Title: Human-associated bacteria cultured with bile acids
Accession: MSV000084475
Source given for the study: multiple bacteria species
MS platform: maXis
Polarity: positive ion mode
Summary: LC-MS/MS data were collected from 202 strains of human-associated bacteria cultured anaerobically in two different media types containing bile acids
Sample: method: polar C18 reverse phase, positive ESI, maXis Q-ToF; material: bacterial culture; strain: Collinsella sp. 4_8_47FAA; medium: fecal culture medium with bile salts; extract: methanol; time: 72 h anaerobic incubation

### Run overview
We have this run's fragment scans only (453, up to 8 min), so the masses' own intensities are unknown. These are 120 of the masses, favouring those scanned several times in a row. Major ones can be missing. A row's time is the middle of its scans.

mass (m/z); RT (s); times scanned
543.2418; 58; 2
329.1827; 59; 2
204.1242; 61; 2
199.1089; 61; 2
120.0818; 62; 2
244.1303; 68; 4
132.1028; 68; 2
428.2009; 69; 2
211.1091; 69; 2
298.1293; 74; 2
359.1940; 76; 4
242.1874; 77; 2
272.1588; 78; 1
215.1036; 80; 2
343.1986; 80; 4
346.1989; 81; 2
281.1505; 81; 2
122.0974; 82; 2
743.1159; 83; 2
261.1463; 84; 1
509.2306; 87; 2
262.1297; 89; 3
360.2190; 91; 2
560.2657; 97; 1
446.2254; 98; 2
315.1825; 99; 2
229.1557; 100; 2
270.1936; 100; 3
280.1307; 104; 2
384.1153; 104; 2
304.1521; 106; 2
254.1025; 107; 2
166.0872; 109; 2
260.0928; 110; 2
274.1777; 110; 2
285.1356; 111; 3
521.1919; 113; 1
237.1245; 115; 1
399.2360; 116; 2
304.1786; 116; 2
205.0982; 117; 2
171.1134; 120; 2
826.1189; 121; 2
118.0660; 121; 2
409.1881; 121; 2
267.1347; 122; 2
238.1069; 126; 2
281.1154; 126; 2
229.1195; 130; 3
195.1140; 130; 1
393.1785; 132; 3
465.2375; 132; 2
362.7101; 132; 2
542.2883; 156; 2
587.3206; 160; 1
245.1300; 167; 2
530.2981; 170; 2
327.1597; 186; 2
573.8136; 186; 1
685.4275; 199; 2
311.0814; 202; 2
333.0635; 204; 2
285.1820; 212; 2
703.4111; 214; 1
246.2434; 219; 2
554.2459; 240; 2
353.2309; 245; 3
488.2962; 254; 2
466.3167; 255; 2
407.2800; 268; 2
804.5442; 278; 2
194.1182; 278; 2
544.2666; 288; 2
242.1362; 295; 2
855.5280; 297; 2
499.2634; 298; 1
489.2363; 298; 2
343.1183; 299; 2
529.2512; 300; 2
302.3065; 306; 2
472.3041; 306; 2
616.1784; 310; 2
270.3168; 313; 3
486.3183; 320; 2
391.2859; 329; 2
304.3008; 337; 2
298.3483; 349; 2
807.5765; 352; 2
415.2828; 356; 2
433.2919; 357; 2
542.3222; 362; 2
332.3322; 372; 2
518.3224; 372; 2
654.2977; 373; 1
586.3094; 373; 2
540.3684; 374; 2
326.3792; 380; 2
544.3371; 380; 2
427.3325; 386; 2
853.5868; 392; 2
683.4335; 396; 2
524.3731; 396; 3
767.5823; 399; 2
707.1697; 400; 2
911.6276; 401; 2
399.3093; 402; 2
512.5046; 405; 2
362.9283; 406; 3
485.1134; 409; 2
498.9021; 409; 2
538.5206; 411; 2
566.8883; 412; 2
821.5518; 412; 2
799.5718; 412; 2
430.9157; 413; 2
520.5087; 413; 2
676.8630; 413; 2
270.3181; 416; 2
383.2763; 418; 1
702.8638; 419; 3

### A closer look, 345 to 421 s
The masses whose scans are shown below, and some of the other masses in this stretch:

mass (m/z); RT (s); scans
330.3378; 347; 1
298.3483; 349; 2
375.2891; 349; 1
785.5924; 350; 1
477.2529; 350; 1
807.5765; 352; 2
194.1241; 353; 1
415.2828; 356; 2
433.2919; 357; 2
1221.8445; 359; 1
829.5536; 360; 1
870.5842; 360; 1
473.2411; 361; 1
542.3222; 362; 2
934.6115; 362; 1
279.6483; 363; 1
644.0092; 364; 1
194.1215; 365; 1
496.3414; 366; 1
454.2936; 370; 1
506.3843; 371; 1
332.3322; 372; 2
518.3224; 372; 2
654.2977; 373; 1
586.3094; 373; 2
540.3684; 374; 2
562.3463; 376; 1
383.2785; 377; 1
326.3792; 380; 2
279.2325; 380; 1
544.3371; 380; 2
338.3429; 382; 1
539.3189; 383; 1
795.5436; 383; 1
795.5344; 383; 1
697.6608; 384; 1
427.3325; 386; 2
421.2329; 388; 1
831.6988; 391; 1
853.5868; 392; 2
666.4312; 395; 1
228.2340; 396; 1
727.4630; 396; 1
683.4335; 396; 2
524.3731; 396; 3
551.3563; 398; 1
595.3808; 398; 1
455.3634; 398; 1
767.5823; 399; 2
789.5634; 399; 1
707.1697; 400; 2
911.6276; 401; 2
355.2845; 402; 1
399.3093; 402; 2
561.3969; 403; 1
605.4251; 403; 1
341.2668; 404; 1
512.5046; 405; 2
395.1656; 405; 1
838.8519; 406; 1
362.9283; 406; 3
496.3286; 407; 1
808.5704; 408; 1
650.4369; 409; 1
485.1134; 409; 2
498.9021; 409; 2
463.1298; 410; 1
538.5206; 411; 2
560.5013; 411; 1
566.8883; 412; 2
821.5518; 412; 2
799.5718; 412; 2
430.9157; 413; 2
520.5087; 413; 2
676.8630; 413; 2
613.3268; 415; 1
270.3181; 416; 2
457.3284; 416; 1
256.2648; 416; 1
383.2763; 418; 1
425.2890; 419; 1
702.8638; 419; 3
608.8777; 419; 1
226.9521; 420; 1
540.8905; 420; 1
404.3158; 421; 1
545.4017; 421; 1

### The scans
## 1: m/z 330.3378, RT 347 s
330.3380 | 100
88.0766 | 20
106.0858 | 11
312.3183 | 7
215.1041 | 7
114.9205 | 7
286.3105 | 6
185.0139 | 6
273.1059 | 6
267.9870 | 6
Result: Ion formula probably C20H44NO2+.

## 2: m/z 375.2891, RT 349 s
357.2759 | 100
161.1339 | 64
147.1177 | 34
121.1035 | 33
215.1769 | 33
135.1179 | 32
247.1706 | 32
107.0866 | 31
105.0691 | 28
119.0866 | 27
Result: The ion is C24H39O3+.

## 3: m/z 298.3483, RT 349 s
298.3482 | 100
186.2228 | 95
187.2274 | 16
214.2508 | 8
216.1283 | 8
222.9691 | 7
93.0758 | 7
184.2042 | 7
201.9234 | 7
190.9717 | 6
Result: The ion is C20H44N+. A better scan would help confirm this.
Peak assignments:
- 186.2228 C12H28N+
- 298.3482 C20H44N+ precursor

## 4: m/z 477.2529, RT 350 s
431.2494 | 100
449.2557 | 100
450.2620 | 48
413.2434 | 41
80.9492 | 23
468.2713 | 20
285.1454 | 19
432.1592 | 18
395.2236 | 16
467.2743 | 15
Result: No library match. No formula scored well. Mass differences fit CH2O2 to 431.2494.

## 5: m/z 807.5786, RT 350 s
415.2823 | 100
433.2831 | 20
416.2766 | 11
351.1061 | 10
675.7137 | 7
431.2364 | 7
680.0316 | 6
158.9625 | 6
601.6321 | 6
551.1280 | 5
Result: The ion is C48H80NaO8+. A better scan would help confirm this.
Peak assignments:
- 351.1061 C15H20NaO8+
- 415.2823 C24H40NaO4+
- 433.2831 C22H41O8+

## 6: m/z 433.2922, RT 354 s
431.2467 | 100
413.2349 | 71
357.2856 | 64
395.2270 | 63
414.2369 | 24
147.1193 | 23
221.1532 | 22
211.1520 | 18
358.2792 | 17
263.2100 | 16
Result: Ion formula probably C24H42NaO5+. Another ion of the same compound would help confirm this. Much of the strong signal is not assigned to this ion.

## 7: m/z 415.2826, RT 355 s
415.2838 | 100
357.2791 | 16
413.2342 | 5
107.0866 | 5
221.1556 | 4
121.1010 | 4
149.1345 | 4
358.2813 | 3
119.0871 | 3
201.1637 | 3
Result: Likely Deoxycholic acid, CC(CCC(=O)O)C1CCC2C3CCC4CC(O)CCC4(C)C3CC(O)C12C or a close isomer (C24H40O4, [M+Na]+).
Chance of each structure for C24H40O4 [M+Na]+:
- 18% Deoxycholic acid, CC(CCC(=O)O)C1CCC2C3CCC4CC(O)CCC4(C)C3CC(O)C12C
- 6% CC(CCC(=O)O)C1CCC2C3CCC4CC(O)CCC4(C)C3C(O)CC12C
- 6% CC(CCC(=O)O)C1CC(O)C2C3CCC4CC(O)CCC4(C)C3CCC12C
- 5% Isodeoxycholic acid, CC(CCC(=O)O)C1CCC2C3C(O)CC4CCCCC4(C)C3CC(O)C12C
- 4% COC(=O)CC(C)C1CCC2C3C(O)CC4CC(O)CCC4(C)C3CCC12C
- 61% other
Peak assignments:
- 107.0866 C8H11+
- 119.0871 C9H11+
- 121.1010 C9H13+
- 221.1556 C14H21O2+
- 415.2838 C24H40NaO4+ precursor

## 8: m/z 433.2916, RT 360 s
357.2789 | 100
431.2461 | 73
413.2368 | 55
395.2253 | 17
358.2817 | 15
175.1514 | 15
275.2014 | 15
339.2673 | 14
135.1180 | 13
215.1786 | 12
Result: Ion formula probably C24H42NaO5+. Another ion of the same compound would help confirm this.

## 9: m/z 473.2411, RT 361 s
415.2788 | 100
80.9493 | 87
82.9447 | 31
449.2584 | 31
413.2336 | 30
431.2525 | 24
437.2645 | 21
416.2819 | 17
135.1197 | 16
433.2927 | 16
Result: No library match. No formula scored well.

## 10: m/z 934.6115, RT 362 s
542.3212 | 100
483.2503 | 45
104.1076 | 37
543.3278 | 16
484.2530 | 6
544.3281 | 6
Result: Ion formula probably C50H90NNaO11P+. Another ion of the same compound would help confirm this.

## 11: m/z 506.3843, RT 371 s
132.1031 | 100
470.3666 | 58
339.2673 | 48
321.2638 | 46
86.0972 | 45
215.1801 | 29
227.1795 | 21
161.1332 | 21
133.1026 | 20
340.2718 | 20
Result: Likely leucinodeoxycholic acid, CC(C)CC(NC(=O)CCC(C)C1CCC2C3CCC4CC(O)CCC4(C)C3CC(O)C12C)C(=O)O or a close isomer (C30H51NO5, [M+H]+). Likely class: Steroids and steroid derivatives.
Peak assignments:
- 86.0972 C5H12N+
- 132.1031 C6H14NO2+
- 133.1026 C10H13+
- 161.1332 C12H17+
- 215.1801 C16H23+
- 321.2638 C17H37O5+
- 470.3666 C30H48NO3+ (loss of 2 H2O)

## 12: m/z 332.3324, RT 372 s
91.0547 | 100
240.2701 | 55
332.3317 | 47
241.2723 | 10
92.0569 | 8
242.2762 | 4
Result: Tentatively Benzyl-dimethyl-tetradecylammonium, CCCCCCCCCCCCCC[N+](C)(C)Cc1ccccc1 or a related isomer (C23H42N, [M]+). Likely class: Benzene and substituted derivatives. A better scan would help confirm this.
Peak assignments:
- 91.0547 C7H7+
- 240.2701 C16H34N+ (loss of C7H8)
- 332.3317 C23H42N+ precursor

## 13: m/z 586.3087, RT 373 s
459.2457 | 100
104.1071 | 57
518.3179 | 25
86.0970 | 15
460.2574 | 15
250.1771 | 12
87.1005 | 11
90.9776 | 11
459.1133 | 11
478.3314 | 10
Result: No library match. No formula scored well. Small ions: 104.1071 C5H14NO+, 86.0970 C5H12N+.

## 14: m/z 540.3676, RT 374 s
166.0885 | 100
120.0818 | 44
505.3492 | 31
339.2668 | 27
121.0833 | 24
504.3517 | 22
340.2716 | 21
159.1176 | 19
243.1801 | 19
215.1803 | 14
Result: Likely formula C33H49NO5 ([M+H]+, ion C33H50NO5+). Much of the strong signal is not assigned to this ion.

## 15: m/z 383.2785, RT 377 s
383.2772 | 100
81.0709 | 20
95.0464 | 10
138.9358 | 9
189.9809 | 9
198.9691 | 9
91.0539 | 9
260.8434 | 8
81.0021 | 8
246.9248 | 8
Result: Ion formula probably C20H40NaO5+. Another ion of the same compound would help confirm this.

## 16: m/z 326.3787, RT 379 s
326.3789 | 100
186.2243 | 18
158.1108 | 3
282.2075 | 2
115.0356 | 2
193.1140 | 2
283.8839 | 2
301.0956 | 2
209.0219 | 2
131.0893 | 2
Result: Ion formula probably C22H48N+.

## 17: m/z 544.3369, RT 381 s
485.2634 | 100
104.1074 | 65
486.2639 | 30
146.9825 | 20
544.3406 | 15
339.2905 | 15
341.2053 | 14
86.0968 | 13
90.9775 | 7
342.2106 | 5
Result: The ion is C26H52NNaO7P+.

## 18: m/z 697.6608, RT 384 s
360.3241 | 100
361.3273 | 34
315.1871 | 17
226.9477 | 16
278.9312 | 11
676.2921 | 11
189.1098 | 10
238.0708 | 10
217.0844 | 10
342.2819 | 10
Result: Ion formula probably C44H86N2NaO2+. A better scan would help confirm this.
Peak assignments:
- 360.3241 C22H43NNaO+

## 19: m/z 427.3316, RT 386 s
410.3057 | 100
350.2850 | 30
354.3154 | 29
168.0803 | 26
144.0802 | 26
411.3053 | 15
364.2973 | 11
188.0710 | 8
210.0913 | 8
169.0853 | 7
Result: Ion formula probably C27H43N2O2+. A better scan would help confirm this.
Peak assignments:
- 188.0710 C11H10NO2+
- 350.2850 C25H36N+ (loss of C2H7NO2)
- 410.3057 C27H40NO2+ (loss of NH3)
- 411.3053 C26H39N2O2+ (loss of CH4)

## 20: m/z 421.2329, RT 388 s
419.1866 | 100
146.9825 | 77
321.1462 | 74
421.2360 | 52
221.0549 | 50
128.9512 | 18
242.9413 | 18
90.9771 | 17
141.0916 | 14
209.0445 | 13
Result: The ion is C18H39NaO7P+.

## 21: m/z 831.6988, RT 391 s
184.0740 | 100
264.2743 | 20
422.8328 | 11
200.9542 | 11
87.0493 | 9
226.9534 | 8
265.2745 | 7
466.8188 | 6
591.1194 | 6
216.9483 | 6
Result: A weak lead: SM 42:1;O3, C47H95N2O7P, [M+H]+. A better scan would help confirm this.
Peak assignments:
- 184.0740 C5H15NO4P+

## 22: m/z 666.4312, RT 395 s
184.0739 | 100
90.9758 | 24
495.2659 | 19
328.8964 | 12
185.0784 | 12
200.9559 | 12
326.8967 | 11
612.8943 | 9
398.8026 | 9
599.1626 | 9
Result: Likely formula C33H64NO10P ([M+H]+, ion C33H65NO10P+). A better scan would help confirm this.
Peak assignments:
- 184.0739 C5H15NO4P+

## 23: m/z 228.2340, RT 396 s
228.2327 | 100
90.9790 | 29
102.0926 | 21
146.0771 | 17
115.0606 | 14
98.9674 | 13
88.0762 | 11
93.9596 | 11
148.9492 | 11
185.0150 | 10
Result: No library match. No formula scored well. Small ions: 102.0926 C5H12NO+, 88.0762 C4H10NO+.

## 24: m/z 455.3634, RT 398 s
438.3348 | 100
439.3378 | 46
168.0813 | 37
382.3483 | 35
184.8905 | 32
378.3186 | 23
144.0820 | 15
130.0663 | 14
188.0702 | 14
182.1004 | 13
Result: Ion formula probably C29H47N2O2+.

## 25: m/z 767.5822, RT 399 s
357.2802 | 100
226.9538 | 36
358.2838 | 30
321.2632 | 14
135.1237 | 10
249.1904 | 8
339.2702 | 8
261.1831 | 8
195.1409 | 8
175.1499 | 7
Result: Tentatively CC(CCC(=O)OC1CCC2(C)C(CCC3C2CC(O)C2(C)C(C(C)CCC(=O)O)CCC32)C1)C1CCC2C3CCC4CC(O)CCC4(C)C3CC(O)C12C or a related isomer (C48H78O7, [M+H]+).
Peak assignments:
- 175.1499 C13H19+
- 339.2702 C24H35O+
- 357.2802 C24H37O2+

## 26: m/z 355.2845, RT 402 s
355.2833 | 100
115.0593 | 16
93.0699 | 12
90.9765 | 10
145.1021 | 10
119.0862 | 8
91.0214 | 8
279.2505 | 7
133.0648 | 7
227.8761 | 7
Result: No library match. No formula scored well. Small ions: 145.1021 C11H13+, 119.0862 C9H11+, 93.0699 C7H9+.

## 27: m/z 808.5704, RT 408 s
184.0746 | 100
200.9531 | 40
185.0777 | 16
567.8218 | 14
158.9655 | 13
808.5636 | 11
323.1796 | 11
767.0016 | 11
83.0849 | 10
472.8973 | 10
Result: Likely formula C42H82NO11P ([M+H]+, ion C42H83NO11P+).

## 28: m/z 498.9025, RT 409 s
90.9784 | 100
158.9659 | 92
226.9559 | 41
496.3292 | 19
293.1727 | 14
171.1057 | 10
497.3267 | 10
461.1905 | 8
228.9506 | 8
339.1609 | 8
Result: Likely salt cluster ion. A better scan would help confirm this.

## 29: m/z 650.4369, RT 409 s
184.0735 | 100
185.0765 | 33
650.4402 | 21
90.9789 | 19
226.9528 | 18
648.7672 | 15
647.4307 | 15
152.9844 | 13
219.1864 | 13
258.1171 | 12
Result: A weak lead: PC 25:1;O, C33H64NO9P, [M+H]+. Much of the strong signal is not assigned to this ion.

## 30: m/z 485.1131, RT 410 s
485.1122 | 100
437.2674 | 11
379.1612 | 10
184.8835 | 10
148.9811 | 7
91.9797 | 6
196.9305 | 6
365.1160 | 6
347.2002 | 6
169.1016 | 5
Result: The ion is C23H21F3N2NaO3S+. Another ion of the same compound would help confirm this.

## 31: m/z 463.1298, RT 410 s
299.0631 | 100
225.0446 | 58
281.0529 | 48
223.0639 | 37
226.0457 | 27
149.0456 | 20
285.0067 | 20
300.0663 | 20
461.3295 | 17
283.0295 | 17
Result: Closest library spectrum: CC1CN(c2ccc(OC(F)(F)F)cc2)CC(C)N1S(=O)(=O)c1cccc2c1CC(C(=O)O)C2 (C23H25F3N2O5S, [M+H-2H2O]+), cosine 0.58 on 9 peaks; too weak to name it. No formula scored well.

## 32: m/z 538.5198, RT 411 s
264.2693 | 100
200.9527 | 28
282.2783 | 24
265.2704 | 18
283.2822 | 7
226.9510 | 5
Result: Likely the lipid Cer 34:1;O2 (C34H67NO3, [M+H]+).
Peak assignments:
- 264.2693 C18H34N+

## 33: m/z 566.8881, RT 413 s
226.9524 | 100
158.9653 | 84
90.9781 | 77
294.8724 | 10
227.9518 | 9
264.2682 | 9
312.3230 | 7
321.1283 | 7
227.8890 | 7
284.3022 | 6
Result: Likely salt cluster ion.

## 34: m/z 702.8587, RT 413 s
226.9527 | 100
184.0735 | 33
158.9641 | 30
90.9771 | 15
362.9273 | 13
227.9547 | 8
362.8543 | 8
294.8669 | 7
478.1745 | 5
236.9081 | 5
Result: Likely salt cluster ion. A better scan would help confirm this.

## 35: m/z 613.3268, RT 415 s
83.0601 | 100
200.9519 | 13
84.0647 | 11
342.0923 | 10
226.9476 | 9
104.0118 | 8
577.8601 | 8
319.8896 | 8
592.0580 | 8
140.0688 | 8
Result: Ion formula probably C34H37N12+. A better scan would help confirm this.
Peak assignments:
- 83.0601 C4H7N2+

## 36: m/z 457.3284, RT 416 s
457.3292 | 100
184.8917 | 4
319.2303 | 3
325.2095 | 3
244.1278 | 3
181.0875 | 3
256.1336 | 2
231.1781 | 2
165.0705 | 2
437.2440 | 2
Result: Ion formula probably C27H46NaO4+. Another ion of the same compound would help confirm this.

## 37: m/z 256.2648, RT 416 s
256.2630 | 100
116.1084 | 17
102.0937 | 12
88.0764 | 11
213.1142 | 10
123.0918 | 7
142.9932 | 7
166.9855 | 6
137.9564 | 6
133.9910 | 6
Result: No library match. No formula scored well. Small ions: 116.1084 C6H14NO+, 88.0764 C4H10NO+.

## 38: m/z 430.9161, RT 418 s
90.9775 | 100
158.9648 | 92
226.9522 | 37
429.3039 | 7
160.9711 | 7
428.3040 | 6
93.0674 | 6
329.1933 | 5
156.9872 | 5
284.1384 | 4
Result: Likely salt cluster ion.

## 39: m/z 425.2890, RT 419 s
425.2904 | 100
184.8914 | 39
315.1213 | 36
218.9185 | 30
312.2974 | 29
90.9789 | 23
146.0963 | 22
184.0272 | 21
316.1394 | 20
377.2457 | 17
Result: Ion formula probably C22H42NaO6+. A better scan would help confirm this. Much of the strong signal is not assigned to this ion.

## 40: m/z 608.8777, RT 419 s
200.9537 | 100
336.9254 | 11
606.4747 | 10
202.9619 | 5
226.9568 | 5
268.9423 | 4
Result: Likely inorganic or metal-containing ion. A better scan would help confirm this.

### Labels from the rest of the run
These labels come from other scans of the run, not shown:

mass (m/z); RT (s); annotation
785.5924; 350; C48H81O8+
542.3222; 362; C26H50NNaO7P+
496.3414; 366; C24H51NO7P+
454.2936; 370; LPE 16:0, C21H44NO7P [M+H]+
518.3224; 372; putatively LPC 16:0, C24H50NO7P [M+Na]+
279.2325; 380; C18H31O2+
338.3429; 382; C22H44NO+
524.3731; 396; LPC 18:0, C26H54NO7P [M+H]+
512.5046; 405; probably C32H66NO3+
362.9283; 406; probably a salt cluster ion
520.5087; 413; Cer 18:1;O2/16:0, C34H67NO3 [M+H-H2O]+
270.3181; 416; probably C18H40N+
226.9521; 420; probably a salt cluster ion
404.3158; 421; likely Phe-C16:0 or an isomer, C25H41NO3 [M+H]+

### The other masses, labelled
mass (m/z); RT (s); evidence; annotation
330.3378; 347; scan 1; tentatively C20H44NO2+
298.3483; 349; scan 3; probably C20H44N+
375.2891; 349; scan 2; probably C24H39O3+
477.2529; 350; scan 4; not assigned
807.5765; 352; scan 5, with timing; probably [2M+Na]+ of the molecule that gives 415.2828 (likely Deoxycholic acid or an isomer)
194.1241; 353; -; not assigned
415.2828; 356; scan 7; likely Deoxycholic acid or an isomer, C24H40O4 [M+Na]+
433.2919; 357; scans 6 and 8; tentatively C24H42NaO5+ (the spectrum may be mixed)
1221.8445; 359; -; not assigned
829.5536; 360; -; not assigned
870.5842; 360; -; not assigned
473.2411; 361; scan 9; not assigned
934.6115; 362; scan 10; tentatively C50H90NNaO11P+
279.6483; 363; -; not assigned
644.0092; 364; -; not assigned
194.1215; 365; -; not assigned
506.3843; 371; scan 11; likely leucinodeoxycholic acid or an isomer, C30H51NO5 [M+H]+
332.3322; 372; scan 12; tentatively Benzyl-dimethyl-tetradecylammonium or an isomer, C23H42N [M]+, usually a lab contaminant
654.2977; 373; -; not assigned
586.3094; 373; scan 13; not assigned
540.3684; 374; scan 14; probably C33H49NO5 [M+H]+ (the spectrum may be mixed)
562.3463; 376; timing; probably [M+Na]+ of the molecule that gives 540.3684 (C33H49NO5)
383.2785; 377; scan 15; tentatively C20H40NaO5+
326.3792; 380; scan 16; tentatively C22H48N+
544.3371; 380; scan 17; probably C26H52NNaO7P+
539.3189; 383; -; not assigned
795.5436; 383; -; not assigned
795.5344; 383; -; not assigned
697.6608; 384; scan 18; tentatively C44H86N2NaO2+
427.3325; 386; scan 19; tentatively C27H43N2O2+
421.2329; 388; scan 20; probably C18H39NaO7P+
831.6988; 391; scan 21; tentatively SM 42:1;O3, C47H95N2O7P [M+H]+
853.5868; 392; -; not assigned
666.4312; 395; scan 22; probably C33H64NO10P [M+H]+
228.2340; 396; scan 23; not assigned
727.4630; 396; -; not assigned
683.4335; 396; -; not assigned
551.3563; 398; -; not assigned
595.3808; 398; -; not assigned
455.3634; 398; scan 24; tentatively C29H47N2O2+
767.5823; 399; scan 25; tentatively CC(CCC(=O)OC1CCC2(C)C(CCC3C2CC(O)C2(C)C(C(C)CCC(=O)O)CCC32)C1)C1CCC2C3CCC4CC(O)CCC4(C)C3CC(O)C12C or an isomer, C48H78O7 [M+H]+
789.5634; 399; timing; probably [M+Na]+ of the molecule that gives 767.5823 (C48H78O7)
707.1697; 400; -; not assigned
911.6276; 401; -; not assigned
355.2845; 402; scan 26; not assigned
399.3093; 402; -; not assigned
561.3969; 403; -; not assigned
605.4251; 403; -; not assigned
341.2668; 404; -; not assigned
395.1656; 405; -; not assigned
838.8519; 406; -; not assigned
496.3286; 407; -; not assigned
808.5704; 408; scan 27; probably C42H82NO11P [M+H]+
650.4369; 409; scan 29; tentatively PC 25:1;O, C33H64NO9P [M+H]+ (the spectrum may be mixed)
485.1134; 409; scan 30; probably C23H21F3N2NaO3S+
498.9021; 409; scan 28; probably a salt cluster ion
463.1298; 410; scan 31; not assigned
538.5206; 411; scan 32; likely Cer 34:1;O2, C34H67NO3 [M+H]+
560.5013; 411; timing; probably [M+Na]+ of the molecule that gives 538.5206 (likely Cer 34:1;O2)
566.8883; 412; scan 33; probably a salt cluster ion
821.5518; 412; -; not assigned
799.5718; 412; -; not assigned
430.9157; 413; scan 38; probably a salt cluster ion
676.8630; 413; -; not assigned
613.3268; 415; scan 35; tentatively C34H37N12+
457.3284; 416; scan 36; tentatively C27H46NaO4+
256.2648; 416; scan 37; not assigned
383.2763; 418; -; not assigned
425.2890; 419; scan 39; tentatively C22H42NaO6+ (the spectrum may be mixed)
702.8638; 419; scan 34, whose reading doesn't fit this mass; not assigned
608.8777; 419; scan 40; probably an inorganic or metal-containing ion
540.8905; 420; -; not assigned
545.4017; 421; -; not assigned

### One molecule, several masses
- At 356 s, 2 masses probably come from one molecule, likely Deoxycholic acid or an isomer (C24H40O4): 415.2828 [M+Na]+ and 807.5765 [2M+Na]+.
- At 374 s, 2 masses probably come from one molecule, C33H49NO5: 540.3684 [M+H]+ and 562.3463 [M+Na]+.
- At 399 s, 2 masses probably come from one molecule, tentatively CC(CCC(=O)OC1CCC2(C)C(CCC3C2CC(O)C2(C)C(C(C)CCC(=O)O)CCC32)C1)C1CCC2C3CCC4CC(O)CCC4(C)C3CC(O)C12C or an isomer (C48H78O7): 767.5823 [M+H]+ and 789.5634 [M+Na]+.
- At 411 s, 2 masses probably come from one molecule, likely Cer 34:1;O2 (C34H67NO3): 538.5206 [M+H]+ and 560.5013 [M+Na]+.